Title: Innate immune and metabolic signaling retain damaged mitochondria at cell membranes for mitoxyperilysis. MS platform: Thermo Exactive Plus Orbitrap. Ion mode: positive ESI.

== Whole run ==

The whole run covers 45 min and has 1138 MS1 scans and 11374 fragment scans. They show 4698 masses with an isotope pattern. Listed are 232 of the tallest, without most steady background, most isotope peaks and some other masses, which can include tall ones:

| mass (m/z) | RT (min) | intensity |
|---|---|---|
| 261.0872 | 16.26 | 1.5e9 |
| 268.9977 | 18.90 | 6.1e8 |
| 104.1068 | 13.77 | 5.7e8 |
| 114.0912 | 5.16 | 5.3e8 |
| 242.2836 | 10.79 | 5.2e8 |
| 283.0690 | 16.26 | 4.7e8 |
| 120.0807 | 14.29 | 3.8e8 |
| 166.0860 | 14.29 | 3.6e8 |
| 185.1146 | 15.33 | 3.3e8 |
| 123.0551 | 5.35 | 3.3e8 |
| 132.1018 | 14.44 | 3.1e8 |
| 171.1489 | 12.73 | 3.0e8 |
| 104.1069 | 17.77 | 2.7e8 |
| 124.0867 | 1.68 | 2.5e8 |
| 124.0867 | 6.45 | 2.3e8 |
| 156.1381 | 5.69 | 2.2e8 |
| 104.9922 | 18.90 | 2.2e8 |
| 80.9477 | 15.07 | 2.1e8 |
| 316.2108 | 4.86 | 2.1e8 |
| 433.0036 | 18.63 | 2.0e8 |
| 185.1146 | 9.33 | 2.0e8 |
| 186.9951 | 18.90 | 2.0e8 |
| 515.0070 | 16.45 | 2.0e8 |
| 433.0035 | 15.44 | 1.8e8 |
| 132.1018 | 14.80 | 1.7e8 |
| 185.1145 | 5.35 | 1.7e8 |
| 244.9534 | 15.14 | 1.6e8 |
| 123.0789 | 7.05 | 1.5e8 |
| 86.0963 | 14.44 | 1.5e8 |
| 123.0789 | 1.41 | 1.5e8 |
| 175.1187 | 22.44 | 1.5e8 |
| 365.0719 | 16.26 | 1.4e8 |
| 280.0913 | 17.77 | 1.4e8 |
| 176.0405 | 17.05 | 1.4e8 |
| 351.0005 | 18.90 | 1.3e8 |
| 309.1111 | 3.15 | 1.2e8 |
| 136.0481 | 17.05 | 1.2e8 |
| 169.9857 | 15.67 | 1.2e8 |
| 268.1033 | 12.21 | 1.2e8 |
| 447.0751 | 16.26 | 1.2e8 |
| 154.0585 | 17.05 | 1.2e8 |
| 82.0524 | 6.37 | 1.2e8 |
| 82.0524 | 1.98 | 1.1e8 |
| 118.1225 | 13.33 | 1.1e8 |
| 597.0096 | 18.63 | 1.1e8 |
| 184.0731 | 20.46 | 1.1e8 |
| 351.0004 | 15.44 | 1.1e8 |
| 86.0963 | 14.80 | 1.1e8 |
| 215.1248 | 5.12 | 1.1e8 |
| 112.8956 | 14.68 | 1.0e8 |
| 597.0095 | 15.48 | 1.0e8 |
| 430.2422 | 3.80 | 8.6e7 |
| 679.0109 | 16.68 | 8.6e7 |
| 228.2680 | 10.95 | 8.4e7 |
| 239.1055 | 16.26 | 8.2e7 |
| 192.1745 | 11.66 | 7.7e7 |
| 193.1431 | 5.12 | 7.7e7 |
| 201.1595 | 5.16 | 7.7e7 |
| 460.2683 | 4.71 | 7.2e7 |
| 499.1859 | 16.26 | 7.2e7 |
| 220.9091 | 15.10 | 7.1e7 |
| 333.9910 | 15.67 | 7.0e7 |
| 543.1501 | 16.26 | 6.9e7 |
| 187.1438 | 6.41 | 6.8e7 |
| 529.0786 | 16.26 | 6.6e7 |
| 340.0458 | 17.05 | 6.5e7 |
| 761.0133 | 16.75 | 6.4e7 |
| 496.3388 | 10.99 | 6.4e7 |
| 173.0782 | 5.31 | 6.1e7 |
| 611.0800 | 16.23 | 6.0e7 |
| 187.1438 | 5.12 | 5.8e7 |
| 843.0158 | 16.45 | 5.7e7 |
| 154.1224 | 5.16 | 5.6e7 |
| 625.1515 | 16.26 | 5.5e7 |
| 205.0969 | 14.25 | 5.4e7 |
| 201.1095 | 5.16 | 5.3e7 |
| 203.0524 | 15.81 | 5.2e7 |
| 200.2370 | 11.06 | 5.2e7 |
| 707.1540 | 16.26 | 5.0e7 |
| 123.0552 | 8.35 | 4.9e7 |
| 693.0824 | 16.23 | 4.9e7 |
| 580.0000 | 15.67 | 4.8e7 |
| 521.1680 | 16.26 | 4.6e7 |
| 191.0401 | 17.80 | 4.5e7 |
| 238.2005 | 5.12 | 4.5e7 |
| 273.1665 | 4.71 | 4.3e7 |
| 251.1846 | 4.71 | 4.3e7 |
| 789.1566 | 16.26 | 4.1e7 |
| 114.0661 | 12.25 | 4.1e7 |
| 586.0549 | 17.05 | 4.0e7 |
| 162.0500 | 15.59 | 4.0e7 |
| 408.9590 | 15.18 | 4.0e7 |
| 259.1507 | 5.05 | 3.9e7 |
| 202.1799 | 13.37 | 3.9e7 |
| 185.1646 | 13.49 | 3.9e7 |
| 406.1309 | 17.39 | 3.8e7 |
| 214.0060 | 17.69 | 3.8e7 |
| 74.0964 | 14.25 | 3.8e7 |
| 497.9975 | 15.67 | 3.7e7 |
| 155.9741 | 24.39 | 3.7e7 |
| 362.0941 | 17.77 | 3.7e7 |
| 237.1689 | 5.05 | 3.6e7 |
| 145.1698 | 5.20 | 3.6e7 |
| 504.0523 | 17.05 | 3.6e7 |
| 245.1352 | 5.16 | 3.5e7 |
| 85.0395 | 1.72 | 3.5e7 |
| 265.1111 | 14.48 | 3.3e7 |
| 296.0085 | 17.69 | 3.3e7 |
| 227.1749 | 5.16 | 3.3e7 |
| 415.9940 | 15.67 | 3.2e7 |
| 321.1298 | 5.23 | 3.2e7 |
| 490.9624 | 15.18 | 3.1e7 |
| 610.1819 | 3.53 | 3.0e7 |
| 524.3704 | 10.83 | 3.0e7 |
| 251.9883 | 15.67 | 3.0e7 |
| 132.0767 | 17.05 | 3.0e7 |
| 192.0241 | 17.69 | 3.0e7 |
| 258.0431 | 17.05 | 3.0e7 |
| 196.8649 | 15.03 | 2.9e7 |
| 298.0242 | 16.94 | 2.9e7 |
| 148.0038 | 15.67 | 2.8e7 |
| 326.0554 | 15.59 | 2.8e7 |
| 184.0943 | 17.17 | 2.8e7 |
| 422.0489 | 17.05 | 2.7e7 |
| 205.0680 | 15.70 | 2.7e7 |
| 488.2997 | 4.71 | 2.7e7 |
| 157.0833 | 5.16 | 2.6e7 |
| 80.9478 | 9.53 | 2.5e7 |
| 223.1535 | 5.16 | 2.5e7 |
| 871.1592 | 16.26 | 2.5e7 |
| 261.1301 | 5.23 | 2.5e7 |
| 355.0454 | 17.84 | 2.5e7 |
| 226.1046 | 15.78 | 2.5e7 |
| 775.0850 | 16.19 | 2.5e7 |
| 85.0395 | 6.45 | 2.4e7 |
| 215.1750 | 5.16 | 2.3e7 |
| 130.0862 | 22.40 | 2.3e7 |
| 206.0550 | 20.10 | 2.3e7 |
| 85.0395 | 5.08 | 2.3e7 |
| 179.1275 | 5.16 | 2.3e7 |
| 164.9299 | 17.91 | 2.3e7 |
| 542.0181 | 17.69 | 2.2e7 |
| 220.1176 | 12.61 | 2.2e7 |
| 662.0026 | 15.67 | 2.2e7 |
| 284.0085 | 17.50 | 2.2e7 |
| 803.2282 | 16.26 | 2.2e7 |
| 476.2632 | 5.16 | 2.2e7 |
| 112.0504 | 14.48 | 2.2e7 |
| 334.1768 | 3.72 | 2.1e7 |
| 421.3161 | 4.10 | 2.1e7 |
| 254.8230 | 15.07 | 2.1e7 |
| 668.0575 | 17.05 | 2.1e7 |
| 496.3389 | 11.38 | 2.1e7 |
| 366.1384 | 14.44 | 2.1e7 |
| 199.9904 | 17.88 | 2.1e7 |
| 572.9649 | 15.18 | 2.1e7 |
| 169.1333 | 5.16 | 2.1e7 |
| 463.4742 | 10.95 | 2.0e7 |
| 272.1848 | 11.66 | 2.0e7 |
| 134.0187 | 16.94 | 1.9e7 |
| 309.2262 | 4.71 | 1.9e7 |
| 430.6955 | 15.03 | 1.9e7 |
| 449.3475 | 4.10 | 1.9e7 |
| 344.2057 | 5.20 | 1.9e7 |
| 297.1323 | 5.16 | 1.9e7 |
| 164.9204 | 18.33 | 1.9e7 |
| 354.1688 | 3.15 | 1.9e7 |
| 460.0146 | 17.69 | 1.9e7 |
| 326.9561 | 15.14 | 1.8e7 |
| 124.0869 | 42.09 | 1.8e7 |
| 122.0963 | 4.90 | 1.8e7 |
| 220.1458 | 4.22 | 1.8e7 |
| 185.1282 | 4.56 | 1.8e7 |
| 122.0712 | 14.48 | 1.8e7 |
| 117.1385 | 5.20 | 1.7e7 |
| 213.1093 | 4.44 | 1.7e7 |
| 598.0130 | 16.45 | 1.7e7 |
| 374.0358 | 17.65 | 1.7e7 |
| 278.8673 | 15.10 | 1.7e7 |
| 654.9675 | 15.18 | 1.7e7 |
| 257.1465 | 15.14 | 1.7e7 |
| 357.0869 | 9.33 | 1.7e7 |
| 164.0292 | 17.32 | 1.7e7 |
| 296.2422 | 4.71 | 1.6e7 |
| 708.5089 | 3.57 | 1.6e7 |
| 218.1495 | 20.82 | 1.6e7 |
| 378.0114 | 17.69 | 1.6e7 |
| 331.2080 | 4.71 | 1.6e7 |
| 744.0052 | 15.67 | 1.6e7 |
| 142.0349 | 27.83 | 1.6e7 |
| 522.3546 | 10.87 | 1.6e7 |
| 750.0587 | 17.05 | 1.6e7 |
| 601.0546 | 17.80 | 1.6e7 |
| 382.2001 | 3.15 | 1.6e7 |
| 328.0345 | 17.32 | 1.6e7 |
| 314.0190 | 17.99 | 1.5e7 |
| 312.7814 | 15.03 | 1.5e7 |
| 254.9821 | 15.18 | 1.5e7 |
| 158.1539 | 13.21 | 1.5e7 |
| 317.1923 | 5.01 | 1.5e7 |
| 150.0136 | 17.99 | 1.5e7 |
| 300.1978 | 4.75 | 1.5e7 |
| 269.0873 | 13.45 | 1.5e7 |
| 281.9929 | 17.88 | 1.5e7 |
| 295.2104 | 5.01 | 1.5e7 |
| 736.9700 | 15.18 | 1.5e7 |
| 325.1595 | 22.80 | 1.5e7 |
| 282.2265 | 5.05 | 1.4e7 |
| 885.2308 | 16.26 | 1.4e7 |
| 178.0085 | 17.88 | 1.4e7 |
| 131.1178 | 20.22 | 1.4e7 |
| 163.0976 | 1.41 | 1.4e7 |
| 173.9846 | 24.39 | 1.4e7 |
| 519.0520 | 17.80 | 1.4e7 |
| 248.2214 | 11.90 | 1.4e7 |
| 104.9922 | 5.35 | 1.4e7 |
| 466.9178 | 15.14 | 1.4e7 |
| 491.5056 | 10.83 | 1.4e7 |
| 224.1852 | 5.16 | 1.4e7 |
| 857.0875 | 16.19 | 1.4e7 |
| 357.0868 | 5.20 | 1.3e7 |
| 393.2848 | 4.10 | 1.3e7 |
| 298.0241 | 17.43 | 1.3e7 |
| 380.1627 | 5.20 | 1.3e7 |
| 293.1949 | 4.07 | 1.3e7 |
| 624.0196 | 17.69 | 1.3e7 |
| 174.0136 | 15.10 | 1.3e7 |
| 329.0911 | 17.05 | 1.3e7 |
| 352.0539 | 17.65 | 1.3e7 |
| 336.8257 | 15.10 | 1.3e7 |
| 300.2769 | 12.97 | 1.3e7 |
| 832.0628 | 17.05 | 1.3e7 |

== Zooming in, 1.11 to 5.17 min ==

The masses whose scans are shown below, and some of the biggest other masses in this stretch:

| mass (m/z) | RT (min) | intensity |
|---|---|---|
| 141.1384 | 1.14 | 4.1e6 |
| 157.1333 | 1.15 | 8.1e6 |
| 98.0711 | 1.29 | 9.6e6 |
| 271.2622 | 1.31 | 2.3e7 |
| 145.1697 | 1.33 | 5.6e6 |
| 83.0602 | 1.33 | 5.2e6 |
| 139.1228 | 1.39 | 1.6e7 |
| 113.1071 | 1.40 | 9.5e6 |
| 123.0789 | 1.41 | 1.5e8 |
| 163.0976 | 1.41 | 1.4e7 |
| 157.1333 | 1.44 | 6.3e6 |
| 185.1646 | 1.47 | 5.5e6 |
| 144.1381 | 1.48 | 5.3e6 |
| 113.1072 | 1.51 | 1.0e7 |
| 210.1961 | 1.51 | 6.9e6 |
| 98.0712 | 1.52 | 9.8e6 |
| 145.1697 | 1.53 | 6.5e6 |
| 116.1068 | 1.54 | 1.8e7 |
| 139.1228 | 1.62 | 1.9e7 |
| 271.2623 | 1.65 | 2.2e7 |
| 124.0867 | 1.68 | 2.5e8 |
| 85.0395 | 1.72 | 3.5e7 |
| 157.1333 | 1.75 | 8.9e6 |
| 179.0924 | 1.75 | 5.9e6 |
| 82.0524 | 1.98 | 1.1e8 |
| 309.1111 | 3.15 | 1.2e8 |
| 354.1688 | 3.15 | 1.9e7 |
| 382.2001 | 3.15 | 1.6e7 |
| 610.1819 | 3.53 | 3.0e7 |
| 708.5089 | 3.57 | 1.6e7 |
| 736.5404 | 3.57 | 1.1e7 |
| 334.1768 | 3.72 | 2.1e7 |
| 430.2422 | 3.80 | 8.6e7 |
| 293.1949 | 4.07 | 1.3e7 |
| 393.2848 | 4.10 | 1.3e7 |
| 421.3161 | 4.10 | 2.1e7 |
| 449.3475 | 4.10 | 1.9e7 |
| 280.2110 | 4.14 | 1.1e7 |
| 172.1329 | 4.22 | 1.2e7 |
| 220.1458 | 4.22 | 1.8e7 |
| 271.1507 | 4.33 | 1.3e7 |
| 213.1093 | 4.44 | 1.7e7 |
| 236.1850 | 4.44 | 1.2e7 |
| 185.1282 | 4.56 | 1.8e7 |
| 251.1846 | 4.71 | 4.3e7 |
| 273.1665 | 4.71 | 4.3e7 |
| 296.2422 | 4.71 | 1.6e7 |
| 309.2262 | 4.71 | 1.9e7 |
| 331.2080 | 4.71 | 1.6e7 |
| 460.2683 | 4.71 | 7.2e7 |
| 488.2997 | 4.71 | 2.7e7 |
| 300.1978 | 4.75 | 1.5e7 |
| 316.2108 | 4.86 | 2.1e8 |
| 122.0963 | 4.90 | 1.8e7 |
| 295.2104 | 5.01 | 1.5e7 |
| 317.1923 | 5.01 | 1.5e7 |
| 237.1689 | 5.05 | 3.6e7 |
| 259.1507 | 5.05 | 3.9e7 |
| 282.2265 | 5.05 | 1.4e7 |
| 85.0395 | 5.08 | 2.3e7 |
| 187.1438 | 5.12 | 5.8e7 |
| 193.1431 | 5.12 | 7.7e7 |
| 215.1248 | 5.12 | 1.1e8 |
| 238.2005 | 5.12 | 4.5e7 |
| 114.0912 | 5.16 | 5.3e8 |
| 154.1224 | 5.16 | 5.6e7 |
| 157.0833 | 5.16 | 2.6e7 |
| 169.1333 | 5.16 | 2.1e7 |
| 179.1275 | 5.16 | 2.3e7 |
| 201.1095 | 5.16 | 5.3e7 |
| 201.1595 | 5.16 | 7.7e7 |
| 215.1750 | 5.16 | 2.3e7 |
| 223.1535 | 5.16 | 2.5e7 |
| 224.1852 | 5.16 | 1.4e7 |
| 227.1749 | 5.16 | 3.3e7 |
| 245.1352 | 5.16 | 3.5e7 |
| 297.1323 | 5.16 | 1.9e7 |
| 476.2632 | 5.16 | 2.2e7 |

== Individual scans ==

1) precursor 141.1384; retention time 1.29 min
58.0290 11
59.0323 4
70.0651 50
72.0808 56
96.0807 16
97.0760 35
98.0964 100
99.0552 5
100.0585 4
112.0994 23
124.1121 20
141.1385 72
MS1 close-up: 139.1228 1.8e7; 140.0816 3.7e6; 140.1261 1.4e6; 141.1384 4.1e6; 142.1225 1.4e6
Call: Ion formula C8H17N2+; adduct and structure open.
Peaks:
- 141.1385 C8H17N2+ (precursor)
- 124.1121 C8H14N+ loss of NH3
- 98.0964 C6H12N+ loss of C2H5N
- 97.0760 C5H9N2+ loss of C3H8
- 96.0807 C6H10N+ loss of C2H7N
- 72.0808 C4H10N+ loss of C4H7N
- 70.0651 C4H8N+ loss of C4H9N

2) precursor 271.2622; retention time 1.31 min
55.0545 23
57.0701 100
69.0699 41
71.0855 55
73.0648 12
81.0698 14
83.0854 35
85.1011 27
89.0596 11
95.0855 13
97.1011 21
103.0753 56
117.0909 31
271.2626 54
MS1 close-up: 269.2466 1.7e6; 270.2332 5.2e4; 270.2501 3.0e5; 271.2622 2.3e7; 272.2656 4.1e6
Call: Ion C17H35O2+, likely [M+H]+ of C17H34O2; structure open. Class: Fatty Acyls.
Peaks:
- 271.2626 C17H35O2+ (precursor)
- 117.0909 C6H13O2+
- 103.0753 C5H11O2+
- 97.1011 C7H13+
- 95.0855 C7H11+
- 85.1011 C6H13+
- 83.0854 C6H11+
- 81.0698 C6H9+
- 73.0648 C4H9O+
- 71.0855 C5H11+
- 69.0699 C5H9+
- 57.0701 C4H9+
- 55.0545 C4H7+
Ranked candidates for C17H34O2 [M+H]+:
- Methyl hexadecanoate, CCCCCCCCCCCCCCCC(=O)OC (0.19)
- none of these (0.81)

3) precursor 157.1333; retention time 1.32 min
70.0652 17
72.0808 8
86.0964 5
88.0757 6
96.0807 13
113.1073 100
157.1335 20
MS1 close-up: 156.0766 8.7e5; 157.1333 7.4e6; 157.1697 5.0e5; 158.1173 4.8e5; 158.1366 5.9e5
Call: Ion C8H17N2O+, likely [M+H]+ of C8H16N2O; structure open.
Peaks:
- 157.1335 C8H17N2O+ (precursor)
- 113.1073 C6H13N2+ loss of C2H4O
- 96.0807 C6H10N+ loss of C2H7NO
- 88.0757 C4H10NO+ loss of C4H7N
- 86.0964 C5H12N+ loss of C3H5NO
- 72.0808 C4H10N+ loss of C4H7NO
- 70.0652 C4H8N+ loss of C4H9NO

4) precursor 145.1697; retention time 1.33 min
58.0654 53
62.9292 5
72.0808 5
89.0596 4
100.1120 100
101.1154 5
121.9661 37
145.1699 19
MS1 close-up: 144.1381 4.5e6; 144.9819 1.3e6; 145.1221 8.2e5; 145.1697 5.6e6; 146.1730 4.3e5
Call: Ion C8H21N2+, likely [M+H]+ of C8H20N2; structure open. Class: Organonitrogen compounds.
Peaks:
- 145.1699 C8H21N2+ (precursor)
- 100.1120 C6H14N+ loss of C2H7N
- 72.0808 C4H10N+ loss of C4H11N
- 58.0654 C3H8N+ loss of C5H13N

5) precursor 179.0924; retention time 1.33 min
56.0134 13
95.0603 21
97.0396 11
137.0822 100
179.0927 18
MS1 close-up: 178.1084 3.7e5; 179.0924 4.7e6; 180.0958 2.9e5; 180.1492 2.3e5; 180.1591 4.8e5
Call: Ion formula C8H11N4O+; adduct and structure open.
Peaks:
- 179.0927 C8H11N4O+ (precursor)
- 137.0822 C6H9N4+ loss of C2H2O
- 97.0396 C4H5N2O+ loss of C4H6N2
- 95.0603 C5H7N2+ loss of C3H4N2O
- 56.0134 C2H2NO+

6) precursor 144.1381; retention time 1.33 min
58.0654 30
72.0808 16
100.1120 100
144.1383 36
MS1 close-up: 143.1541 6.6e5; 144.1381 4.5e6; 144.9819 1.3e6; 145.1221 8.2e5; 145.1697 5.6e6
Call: Ion C8H18NO+, likely [M+H]+ of C8H17NO; structure open.
Peaks:
- 144.1383 C8H18NO+ (precursor)
- 100.1120 C6H14N+ loss of C2H4O
- 72.0808 C4H10N+ loss of C4H8O
- 58.0654 C3H8N+ loss of C5H10O
Ranked candidates for C8H17NO [M+H]+:
- 3-(diethylamino)butan-2-one, CCN(CC)C(C)C(C)=O (0.17)
- 2-ethenoxy-N,N-diethylethanamine, C=COCCN(CC)CC (0.03)
- none of these (0.80)

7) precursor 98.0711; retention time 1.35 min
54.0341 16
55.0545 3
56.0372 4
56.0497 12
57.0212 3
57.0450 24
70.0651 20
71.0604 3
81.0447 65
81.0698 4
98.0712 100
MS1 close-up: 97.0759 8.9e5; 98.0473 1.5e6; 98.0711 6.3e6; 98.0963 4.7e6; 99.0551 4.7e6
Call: Ion formula C4H8N3+; adduct and structure open.
Peaks:
- 98.0712 C4H8N3+ (precursor)
- 81.0447 C4H5N2+ loss of NH3
- 71.0604 C3H7N2+ loss of HCN
- 57.0450 C2H5N2+ loss of C2H3N
- 56.0497 C3H6N+ loss of CH2N2
- 54.0341 C3H4N+ loss of CH4N2

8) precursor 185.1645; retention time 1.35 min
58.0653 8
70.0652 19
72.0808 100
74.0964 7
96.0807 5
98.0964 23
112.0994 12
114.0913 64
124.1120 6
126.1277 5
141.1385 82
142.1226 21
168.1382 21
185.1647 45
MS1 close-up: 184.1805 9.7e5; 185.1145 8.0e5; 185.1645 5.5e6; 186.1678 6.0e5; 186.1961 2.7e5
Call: Ion formula C10H21N2O+; adduct and structure open.
Peaks:
- 185.1647 C10H21N2O+ (precursor)
- 168.1382 C10H18NO+ loss of NH3
- 142.1226 C8H16NO+ loss of C2H5N
- 141.1385 C8H17N2+ loss of C2H4O
- 126.1277 C8H16N+ loss of C2H5NO
- 124.1120 C8H14N+ loss of C2H7NO
- 114.0913 C6H12NO+ loss of C4H9N
- 98.0964 C6H12N+ loss of C4H9NO
- 96.0807 C6H10N+ loss of C4H11NO
- 74.0964 C4H12N+
- 72.0808 C4H10N+
- 70.0652 C4H8N+
- 58.0653 C3H8N+

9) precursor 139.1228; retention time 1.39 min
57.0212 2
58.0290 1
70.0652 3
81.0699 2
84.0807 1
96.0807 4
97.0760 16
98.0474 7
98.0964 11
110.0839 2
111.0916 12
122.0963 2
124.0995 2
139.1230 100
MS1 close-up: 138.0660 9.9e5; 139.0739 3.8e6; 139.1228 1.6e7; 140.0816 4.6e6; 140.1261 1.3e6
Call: Ion formula C8H15N2+; adduct and structure open.
Peaks:
- 139.1230 C8H15N2+ (precursor)
- 122.0963 C8H12N+ loss of NH3
- 111.0916 C6H11N2+ loss of C2H4
- 98.0964 C6H12N+ loss of C2H3N
- 97.0760 C5H9N2+ loss of C3H6
- 96.0807 C6H10N+ loss of C2H5N
- 84.0807 C5H10N+ loss of C3H5N
- 81.0699 C6H9+ loss of C2H6N2
- 70.0652 C4H8N+ loss of C4H7N

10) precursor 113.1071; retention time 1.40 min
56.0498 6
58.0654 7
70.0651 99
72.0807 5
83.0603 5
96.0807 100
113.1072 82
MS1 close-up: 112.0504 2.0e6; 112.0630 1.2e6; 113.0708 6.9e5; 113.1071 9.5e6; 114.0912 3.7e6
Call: Ion formula C6H13N2+; adduct and structure open.
Peaks:
- 113.1072 C6H13N2+ (precursor)
- 96.0807 C6H10N+ loss of NH3
- 83.0603 C4H7N2+ loss of C2H6
- 72.0807 C4H10N+ loss of C2H3N
- 70.0651 C4H8N+ loss of C2H5N
- 58.0654 C3H8N+ loss of C3H5N
- 56.0498 C3H6N+ loss of C3H7N

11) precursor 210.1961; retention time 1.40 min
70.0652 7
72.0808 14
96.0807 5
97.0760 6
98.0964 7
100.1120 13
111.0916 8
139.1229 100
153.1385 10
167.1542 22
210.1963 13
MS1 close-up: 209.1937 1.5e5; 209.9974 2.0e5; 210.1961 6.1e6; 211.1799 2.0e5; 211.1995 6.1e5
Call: Ion formula C12H24N3+; adduct and structure open.
Peaks:
- 210.1963 C12H24N3+ (precursor)
- 167.1542 C10H19N2+ loss of C2H5N
- 153.1385 C9H17N2+ loss of C3H7N
- 139.1229 C8H15N2+ loss of C4H9N
- 111.0916 C6H11N2+ loss of C6H13N
- 100.1120 C6H14N+
- 98.0964 C6H12N+
- 97.0760 C5H9N2+
- 96.0807 C6H10N+
- 72.0808 C4H10N+
- 70.0652 C4H8N+

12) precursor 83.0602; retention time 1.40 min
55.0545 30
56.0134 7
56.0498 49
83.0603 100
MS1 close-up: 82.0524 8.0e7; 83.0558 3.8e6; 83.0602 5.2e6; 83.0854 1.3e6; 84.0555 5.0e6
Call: Ion C4H7N2+, likely [M+H]+ of C4H6N2; structure open.
Peaks:
- 83.0603 C4H7N2+ (precursor)
- 56.0498 C3H6N+ loss of HCN
Ranked candidates for C4H6N2 [M+H]+:
- Fomepizole, Cc1cn[nH]c1 (0.19)
- 4-methylimidazole, Cc1cnc[nH]1 (0.05)
- N-methylpyrazole, Cn1cccn1 (0.04)
- 5-methyl-1H-pyrazole, Cc1ccn[nH]1 (0.03)
- 1-Methylimidazole, Cn1ccnc1 (0.03)
- none of these (0.66)

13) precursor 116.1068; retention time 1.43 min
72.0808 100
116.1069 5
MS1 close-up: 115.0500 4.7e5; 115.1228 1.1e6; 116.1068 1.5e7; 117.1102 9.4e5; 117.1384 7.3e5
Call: Ion formula C6H14NO+; adduct and structure open.
Peaks:
- 116.1069 C6H14NO+ (precursor)
- 72.0808 C4H10N+ loss of C2H4O

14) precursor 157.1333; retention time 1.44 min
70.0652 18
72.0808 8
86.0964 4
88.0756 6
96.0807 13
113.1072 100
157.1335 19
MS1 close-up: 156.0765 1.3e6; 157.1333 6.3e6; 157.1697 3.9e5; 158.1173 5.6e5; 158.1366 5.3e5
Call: Ion C8H17N2O+, likely [M+H]+ of C8H16N2O; structure open.
Peaks:
- 157.1335 C8H17N2O+ (precursor)
- 113.1072 C6H13N2+ loss of C2H4O
- 96.0807 C6H10N+ loss of C2H7NO
- 88.0756 C4H10NO+ loss of C4H7N
- 86.0964 C5H12N+ loss of C3H5NO
- 72.0808 C4H10N+ loss of C4H7NO
- 70.0652 C4H8N+ loss of C4H9NO

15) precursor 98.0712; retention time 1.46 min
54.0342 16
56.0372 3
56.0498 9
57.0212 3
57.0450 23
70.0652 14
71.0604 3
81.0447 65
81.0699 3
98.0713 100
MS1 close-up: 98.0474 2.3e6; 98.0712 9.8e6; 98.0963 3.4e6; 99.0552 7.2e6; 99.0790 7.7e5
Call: Ion formula C4H8N3+; adduct and structure open.
Peaks:
- 98.0713 C4H8N3+ (precursor)
- 81.0447 C4H5N2+ loss of NH3
- 71.0604 C3H7N2+ loss of HCN
- 57.0450 C2H5N2+ loss of C2H3N
- 56.0498 C3H6N+ loss of CH2N2
- 54.0342 C3H4N+ loss of CH4N2

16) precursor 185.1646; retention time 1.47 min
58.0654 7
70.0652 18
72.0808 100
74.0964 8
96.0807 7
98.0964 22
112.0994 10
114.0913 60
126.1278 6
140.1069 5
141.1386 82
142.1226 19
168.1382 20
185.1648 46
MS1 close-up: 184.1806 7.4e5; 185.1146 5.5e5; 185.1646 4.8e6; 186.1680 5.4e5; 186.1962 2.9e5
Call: Ion formula C10H21N2O+; adduct and structure open.
Peaks:
- 185.1648 C10H21N2O+ (precursor)
- 168.1382 C10H18NO+ loss of NH3
- 142.1226 C8H16NO+ loss of C2H5N
- 141.1386 C8H17N2+ loss of C2H4O
- 140.1069 C8H14NO+ loss of C2H7N
- 126.1278 C8H16N+ loss of C2H5NO
- 114.0913 C6H12NO+ loss of C4H9N
- 98.0964 C6H12N+ loss of C4H9NO
- 96.0807 C6H10N+ loss of C4H11NO
- 74.0964 C4H12N+
- 72.0808 C4H10N+
- 70.0652 C4H8N+
- 58.0654 C3H8N+

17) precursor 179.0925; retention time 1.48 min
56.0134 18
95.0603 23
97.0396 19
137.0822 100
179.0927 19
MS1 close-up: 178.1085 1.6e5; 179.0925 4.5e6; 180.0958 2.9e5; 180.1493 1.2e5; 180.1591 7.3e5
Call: Ion formula C8H11N4O+; adduct and structure open.
Peaks:
- 179.0927 C8H11N4O+ (precursor)
- 137.0822 C6H9N4+ loss of C2H2O
- 97.0396 C4H5N2O+ loss of C4H6N2
- 95.0603 C5H7N2+ loss of C3H4N2O
- 56.0134 C2H2NO+

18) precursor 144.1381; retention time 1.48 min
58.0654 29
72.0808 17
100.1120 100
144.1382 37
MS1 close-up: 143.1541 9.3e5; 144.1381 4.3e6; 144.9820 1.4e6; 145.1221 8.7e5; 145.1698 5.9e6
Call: Ion C8H18NO+, likely [M+H]+ of C8H17NO; structure open.
Peaks:
- 144.1382 C8H18NO+ (precursor)
- 100.1120 C6H14N+ loss of C2H4O
- 72.0808 C4H10N+ loss of C4H8O
- 58.0654 C3H8N+ loss of C5H10O
Ranked candidates for C8H17NO [M+H]+:
- 3-(diethylamino)butan-2-one, CCN(CC)C(C)C(C)=O (0.17)
- 2-ethenoxy-N,N-diethylethanamine, C=COCCN(CC)CC (0.03)
- none of these (0.80)

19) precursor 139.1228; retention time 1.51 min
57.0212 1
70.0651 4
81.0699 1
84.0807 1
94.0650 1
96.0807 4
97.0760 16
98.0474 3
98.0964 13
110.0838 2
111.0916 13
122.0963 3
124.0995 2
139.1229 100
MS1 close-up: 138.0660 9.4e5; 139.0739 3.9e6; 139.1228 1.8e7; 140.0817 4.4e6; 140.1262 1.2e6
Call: Ion formula C8H15N2+; adduct and structure open.
Peaks:
- 139.1229 C8H15N2+ (precursor)
- 122.0963 C8H12N+ loss of NH3
- 111.0916 C6H11N2+ loss of C2H4
- 98.0964 C6H12N+ loss of C2H3N
- 97.0760 C5H9N2+ loss of C3H6
- 96.0807 C6H10N+ loss of C2H5N
- 94.0650 C6H8N+ loss of C2H7N
- 84.0807 C5H10N+ loss of C3H5N
- 81.0699 C6H9+ loss of C2H6N2
- 70.0651 C4H8N+ loss of C4H7N

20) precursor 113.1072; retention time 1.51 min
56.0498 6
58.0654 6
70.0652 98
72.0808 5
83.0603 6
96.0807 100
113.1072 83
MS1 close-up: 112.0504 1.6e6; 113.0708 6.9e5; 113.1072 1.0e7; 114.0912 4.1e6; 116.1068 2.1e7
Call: Ion C6H13N2+, likely [M+H]+ of C6H12N2; structure open.
Peaks:
- 113.1072 C6H13N2+ (precursor)
- 96.0807 C6H10N+ loss of NH3
- 83.0603 C4H7N2+ loss of C2H6
- 72.0808 C4H10N+ loss of C2H3N
- 70.0652 C4H8N+ loss of C2H5N
- 58.0654 C3H8N+ loss of C3H5N
- 56.0498 C3H6N+ loss of C3H7N

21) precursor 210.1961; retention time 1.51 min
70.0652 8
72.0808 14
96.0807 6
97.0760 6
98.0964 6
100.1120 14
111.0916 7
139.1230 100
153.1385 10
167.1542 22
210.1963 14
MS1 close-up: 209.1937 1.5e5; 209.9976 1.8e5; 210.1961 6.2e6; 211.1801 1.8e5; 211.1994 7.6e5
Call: Ion formula C12H24N3+; adduct and structure open.
Peaks:
- 210.1963 C12H24N3+ (precursor)
- 167.1542 C10H19N2+ loss of C2H5N
- 153.1385 C9H17N2+ loss of C3H7N
- 139.1230 C8H15N2+ loss of C4H9N
- 111.0916 C6H11N2+ loss of C6H13N
- 100.1120 C6H14N+
- 98.0964 C6H12N+
- 97.0760 C5H9N2+
- 96.0807 C6H10N+
- 72.0808 C4H10N+
- 70.0652 C4H8N+

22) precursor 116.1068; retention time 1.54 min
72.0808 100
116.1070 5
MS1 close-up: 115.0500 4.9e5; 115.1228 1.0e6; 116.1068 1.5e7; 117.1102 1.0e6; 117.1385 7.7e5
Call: Ion formula C6H14NO+; adduct and structure open.
Peaks:
- 116.1070 C6H14NO+ (precursor)
- 72.0808 C4H10N+ loss of C2H4O

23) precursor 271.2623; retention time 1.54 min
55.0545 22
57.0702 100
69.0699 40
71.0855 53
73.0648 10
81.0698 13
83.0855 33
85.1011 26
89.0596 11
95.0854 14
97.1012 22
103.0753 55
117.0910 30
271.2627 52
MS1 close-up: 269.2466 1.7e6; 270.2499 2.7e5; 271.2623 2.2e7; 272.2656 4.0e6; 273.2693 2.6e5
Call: Ion C17H35O2+, likely [M+H]+ of C17H34O2; structure open. Class: Fatty Acyls.
Peaks:
- 271.2627 C17H35O2+ (precursor)
- 117.0910 C6H13O2+
- 103.0753 C5H11O2+
- 97.1012 C7H13+
- 95.0854 C7H11+
- 85.1011 C6H13+
- 83.0855 C6H11+
- 81.0698 C6H9+
- 73.0648 C4H9O+
- 71.0855 C5H11+
- 69.0699 C5H9+
- 57.0702 C4H9+
- 55.0545 C4H7+
Ranked candidates for C17H34O2 [M+H]+:
- Methyl hexadecanoate, CCCCCCCCCCCCCCCC(=O)OC (0.19)
- none of these (0.81)

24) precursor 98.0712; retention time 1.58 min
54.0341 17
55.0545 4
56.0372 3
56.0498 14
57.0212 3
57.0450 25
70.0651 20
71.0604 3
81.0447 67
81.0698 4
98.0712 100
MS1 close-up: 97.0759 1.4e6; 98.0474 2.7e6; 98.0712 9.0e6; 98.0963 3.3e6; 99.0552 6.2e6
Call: Ion formula C4H8N3+; adduct and structure open.
Peaks:
- 98.0712 C4H8N3+ (precursor)
- 81.0447 C4H5N2+ loss of NH3
- 71.0604 C3H7N2+ loss of HCN
- 57.0450 C2H5N2+ loss of C2H3N
- 56.0498 C3H6N+ loss of CH2N2
- 54.0341 C3H4N+ loss of CH4N2

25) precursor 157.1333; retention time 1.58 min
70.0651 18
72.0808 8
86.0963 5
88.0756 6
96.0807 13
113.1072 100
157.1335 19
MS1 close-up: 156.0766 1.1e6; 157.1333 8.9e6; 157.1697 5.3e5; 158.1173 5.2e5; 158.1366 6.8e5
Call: Ion C8H17N2O+, likely [M+H]+ of C8H16N2O; structure open.
Peaks:
- 157.1335 C8H17N2O+ (precursor)
- 113.1072 C6H13N2+ loss of C2H4O
- 96.0807 C6H10N+ loss of C2H7NO
- 88.0756 C4H10NO+ loss of C4H7N
- 86.0963 C5H12N+ loss of C3H5NO
- 72.0808 C4H10N+ loss of C4H7NO
- 70.0651 C4H8N+ loss of C4H9NO

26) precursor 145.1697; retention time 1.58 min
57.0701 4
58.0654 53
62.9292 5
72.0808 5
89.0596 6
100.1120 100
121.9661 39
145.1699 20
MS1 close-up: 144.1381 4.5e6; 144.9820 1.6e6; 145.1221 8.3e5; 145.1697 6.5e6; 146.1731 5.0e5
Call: Ion C8H21N2+, likely [M+H]+ of C8H20N2; structure open. Class: Organonitrogen compounds.
Peaks:
- 145.1699 C8H21N2+ (precursor)
- 100.1120 C6H14N+ loss of C2H7N
- 72.0808 C4H10N+ loss of C4H11N
- 58.0654 C3H8N+ loss of C5H13N
- 57.0701 C4H9+ loss of C4H12N2

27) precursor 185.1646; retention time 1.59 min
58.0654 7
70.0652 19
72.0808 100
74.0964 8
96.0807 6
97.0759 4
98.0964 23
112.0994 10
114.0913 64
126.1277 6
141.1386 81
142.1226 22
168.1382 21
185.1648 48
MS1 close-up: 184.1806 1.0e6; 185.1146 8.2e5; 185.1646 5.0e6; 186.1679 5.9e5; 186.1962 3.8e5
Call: Ion formula C10H21N2O+; adduct and structure open.
Peaks:
- 185.1648 C10H21N2O+ (precursor)
- 168.1382 C10H18NO+ loss of NH3
- 142.1226 C8H16NO+ loss of C2H5N
- 141.1386 C8H17N2+ loss of C2H4O
- 126.1277 C8H16N+ loss of C2H5NO
- 114.0913 C6H12NO+ loss of C4H9N
- 98.0964 C6H12N+ loss of C4H9NO
- 97.0759 C5H9N2+ loss of C5H12O
- 96.0807 C6H10N+ loss of C4H11NO
- 74.0964 C4H12N+
- 72.0808 C4H10N+
- 70.0652 C4H8N+
- 58.0654 C3H8N+

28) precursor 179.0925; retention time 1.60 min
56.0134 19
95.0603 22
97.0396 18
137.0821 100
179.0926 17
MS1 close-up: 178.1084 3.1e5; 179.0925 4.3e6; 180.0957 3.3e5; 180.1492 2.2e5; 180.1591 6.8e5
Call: Ion formula C8H11N4O+; adduct and structure open.
Peaks:
- 179.0926 C8H11N4O+ (precursor)
- 137.0821 C6H9N4+ loss of C2H2O
- 97.0396 C4H5N2O+ loss of C4H6N2
- 95.0603 C5H7N2+ loss of C3H4N2O
- 56.0134 C2H2NO+

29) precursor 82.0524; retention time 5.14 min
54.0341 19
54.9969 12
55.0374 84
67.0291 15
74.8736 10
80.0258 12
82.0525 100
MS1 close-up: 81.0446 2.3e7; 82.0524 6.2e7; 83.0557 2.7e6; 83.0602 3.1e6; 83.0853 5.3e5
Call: Fragments with one fitting formula: 67.0291 C3H3N2+, 54.0341 C3H4N+.

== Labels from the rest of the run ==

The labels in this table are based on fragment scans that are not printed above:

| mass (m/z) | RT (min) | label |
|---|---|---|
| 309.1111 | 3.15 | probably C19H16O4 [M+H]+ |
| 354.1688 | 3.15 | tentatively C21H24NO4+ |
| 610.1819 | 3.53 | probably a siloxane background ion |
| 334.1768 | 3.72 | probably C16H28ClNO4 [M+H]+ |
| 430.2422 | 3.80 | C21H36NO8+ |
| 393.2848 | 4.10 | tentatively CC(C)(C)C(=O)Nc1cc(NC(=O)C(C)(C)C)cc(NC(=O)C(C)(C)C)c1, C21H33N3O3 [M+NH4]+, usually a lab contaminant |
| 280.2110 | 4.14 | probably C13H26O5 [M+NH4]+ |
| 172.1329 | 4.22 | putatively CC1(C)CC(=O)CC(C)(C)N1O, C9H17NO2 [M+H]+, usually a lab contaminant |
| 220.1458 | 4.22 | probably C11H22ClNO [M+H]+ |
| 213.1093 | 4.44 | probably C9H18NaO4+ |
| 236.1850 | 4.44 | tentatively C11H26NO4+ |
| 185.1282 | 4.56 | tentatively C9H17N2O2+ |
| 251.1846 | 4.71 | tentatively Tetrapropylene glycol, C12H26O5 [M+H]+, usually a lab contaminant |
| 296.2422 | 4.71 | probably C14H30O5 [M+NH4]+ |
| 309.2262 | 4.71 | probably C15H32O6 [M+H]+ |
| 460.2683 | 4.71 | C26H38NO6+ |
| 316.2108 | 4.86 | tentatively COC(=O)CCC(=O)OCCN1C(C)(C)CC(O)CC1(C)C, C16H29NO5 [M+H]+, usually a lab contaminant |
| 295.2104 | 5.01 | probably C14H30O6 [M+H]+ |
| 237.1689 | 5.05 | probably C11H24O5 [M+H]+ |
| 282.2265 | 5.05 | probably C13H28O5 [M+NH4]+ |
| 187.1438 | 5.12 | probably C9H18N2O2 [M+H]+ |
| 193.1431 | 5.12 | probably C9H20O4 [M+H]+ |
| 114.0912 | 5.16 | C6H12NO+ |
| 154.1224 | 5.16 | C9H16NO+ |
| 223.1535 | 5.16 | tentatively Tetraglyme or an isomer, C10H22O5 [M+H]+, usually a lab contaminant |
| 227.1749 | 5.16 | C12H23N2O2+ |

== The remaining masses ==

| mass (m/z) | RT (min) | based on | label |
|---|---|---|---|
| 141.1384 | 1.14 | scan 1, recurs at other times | C8H17N2+ (perhaps background, or a peak's tail) |
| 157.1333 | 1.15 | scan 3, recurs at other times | probably C8H16N2O [M+H]+ (perhaps background, or a peak's tail) |
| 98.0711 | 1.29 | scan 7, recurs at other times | C4H8N3+ (perhaps background, or a peak's tail) |
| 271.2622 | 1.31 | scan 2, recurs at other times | probably C17H34O2 [M+H]+ (perhaps background, or a peak's tail) |
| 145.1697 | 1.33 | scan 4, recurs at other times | probably C8H20N2 [M+H]+ (perhaps background, or a peak's tail) |
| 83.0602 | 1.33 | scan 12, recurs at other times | probably C4H6N2 [M+H]+ (perhaps background, or a peak's tail) |
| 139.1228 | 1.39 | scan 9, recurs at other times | C8H15N2+ (perhaps background, or a peak's tail) |
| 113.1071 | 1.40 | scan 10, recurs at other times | C6H13N2+ (perhaps background, or a peak's tail) |
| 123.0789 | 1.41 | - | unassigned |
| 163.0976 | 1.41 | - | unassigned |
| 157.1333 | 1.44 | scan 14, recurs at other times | probably C8H16N2O [M+H]+ (perhaps background, or a peak's tail) |
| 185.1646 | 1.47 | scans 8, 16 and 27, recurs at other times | C10H21N2O+ (perhaps background, or a peak's tail) |
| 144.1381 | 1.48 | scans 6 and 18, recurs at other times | probably C8H17NO [M+H]+ (perhaps background, or a peak's tail) |
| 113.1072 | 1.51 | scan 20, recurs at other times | probably C6H12N2 [M+H]+ (perhaps background, or a peak's tail) |
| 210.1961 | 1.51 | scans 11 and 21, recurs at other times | C12H24N3+ (perhaps background, or a peak's tail) |
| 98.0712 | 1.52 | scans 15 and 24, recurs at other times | C4H8N3+ (perhaps background, or a peak's tail) |
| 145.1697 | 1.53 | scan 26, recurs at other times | probably C8H20N2 [M+H]+ (perhaps background, or a peak's tail) |
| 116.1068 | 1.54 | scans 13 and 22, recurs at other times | C6H14NO+ (perhaps background, or a peak's tail) |
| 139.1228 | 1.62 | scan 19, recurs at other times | C8H15N2+ (perhaps background, or a peak's tail) |
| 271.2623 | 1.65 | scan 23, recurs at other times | probably C17H34O2 [M+H]+ (perhaps background, or a peak's tail) |
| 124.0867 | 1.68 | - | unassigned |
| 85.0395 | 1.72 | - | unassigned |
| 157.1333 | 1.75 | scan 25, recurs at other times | probably C8H16N2O [M+H]+ (perhaps background, or a peak's tail) |
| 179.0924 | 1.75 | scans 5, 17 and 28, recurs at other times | C8H11N4O+ (perhaps background, or a peak's tail) |
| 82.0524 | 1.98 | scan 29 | unassigned |
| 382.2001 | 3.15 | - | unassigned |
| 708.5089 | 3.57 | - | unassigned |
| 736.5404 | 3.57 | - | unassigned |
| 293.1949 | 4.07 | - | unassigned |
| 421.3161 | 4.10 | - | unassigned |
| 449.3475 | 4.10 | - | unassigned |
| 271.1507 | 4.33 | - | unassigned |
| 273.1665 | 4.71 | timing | probably [M+Na]+ of the molecule that gives 251.1846 (tentatively Tetrapropylene glycol), usually a lab contaminant |
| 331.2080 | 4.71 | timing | probably [M+Na]+ of the molecule that gives 309.2262 (C15H32O6) |
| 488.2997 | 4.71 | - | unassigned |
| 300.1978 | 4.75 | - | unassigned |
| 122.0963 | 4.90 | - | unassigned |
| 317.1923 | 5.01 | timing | probably [M+Na]+ of the molecule that gives 295.2104 (C14H30O6) |
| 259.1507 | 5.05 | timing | probably [M+Na]+ of the molecule that gives 237.1689 (C11H24O5) |
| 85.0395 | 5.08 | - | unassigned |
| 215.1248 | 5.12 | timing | probably [M+Na]+ of the molecule that gives 193.1431 (C9H20O4) |
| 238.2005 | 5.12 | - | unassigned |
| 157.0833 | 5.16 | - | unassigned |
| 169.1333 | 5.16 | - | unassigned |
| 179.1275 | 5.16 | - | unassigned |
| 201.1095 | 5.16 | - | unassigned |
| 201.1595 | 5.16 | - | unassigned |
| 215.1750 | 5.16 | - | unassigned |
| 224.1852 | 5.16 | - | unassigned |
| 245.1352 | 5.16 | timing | probably [M+Na]+ of the molecule that gives 223.1535 (tentatively Tetraglyme or an isomer), usually a lab contaminant |
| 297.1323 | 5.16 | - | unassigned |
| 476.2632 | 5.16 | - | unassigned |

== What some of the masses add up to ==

- At 4.71 min, 2 masses probably come from one molecule, tentatively Tetrapropylene glycol (C12H26O5), usually a lab contaminant: 251.1846 [M+H]+ and 273.1665 [M+Na]+.
- At 4.71 min, 2 masses probably come from one molecule, C15H32O6: 309.2262 [M+H]+ and 331.2080 [M+Na]+.
- At 5.01 min, 2 masses probably come from one molecule, C14H30O6: 295.2104 [M+H]+ and 317.1923 [M+Na]+.
- At 5.05 min, 2 masses probably come from one molecule, C11H24O5: 237.1689 [M+H]+ and 259.1507 [M+Na]+.
- At 5.12 min, 2 masses probably come from one molecule, C9H20O4: 193.1431 [M+H]+ and 215.1248 [M+Na]+.
- At 5.16 min, 2 masses probably come from one molecule, tentatively Tetraglyme or an isomer (C10H22O5), usually a lab contaminant: 223.1535 [M+H]+ and 245.1352 [M+Na]+.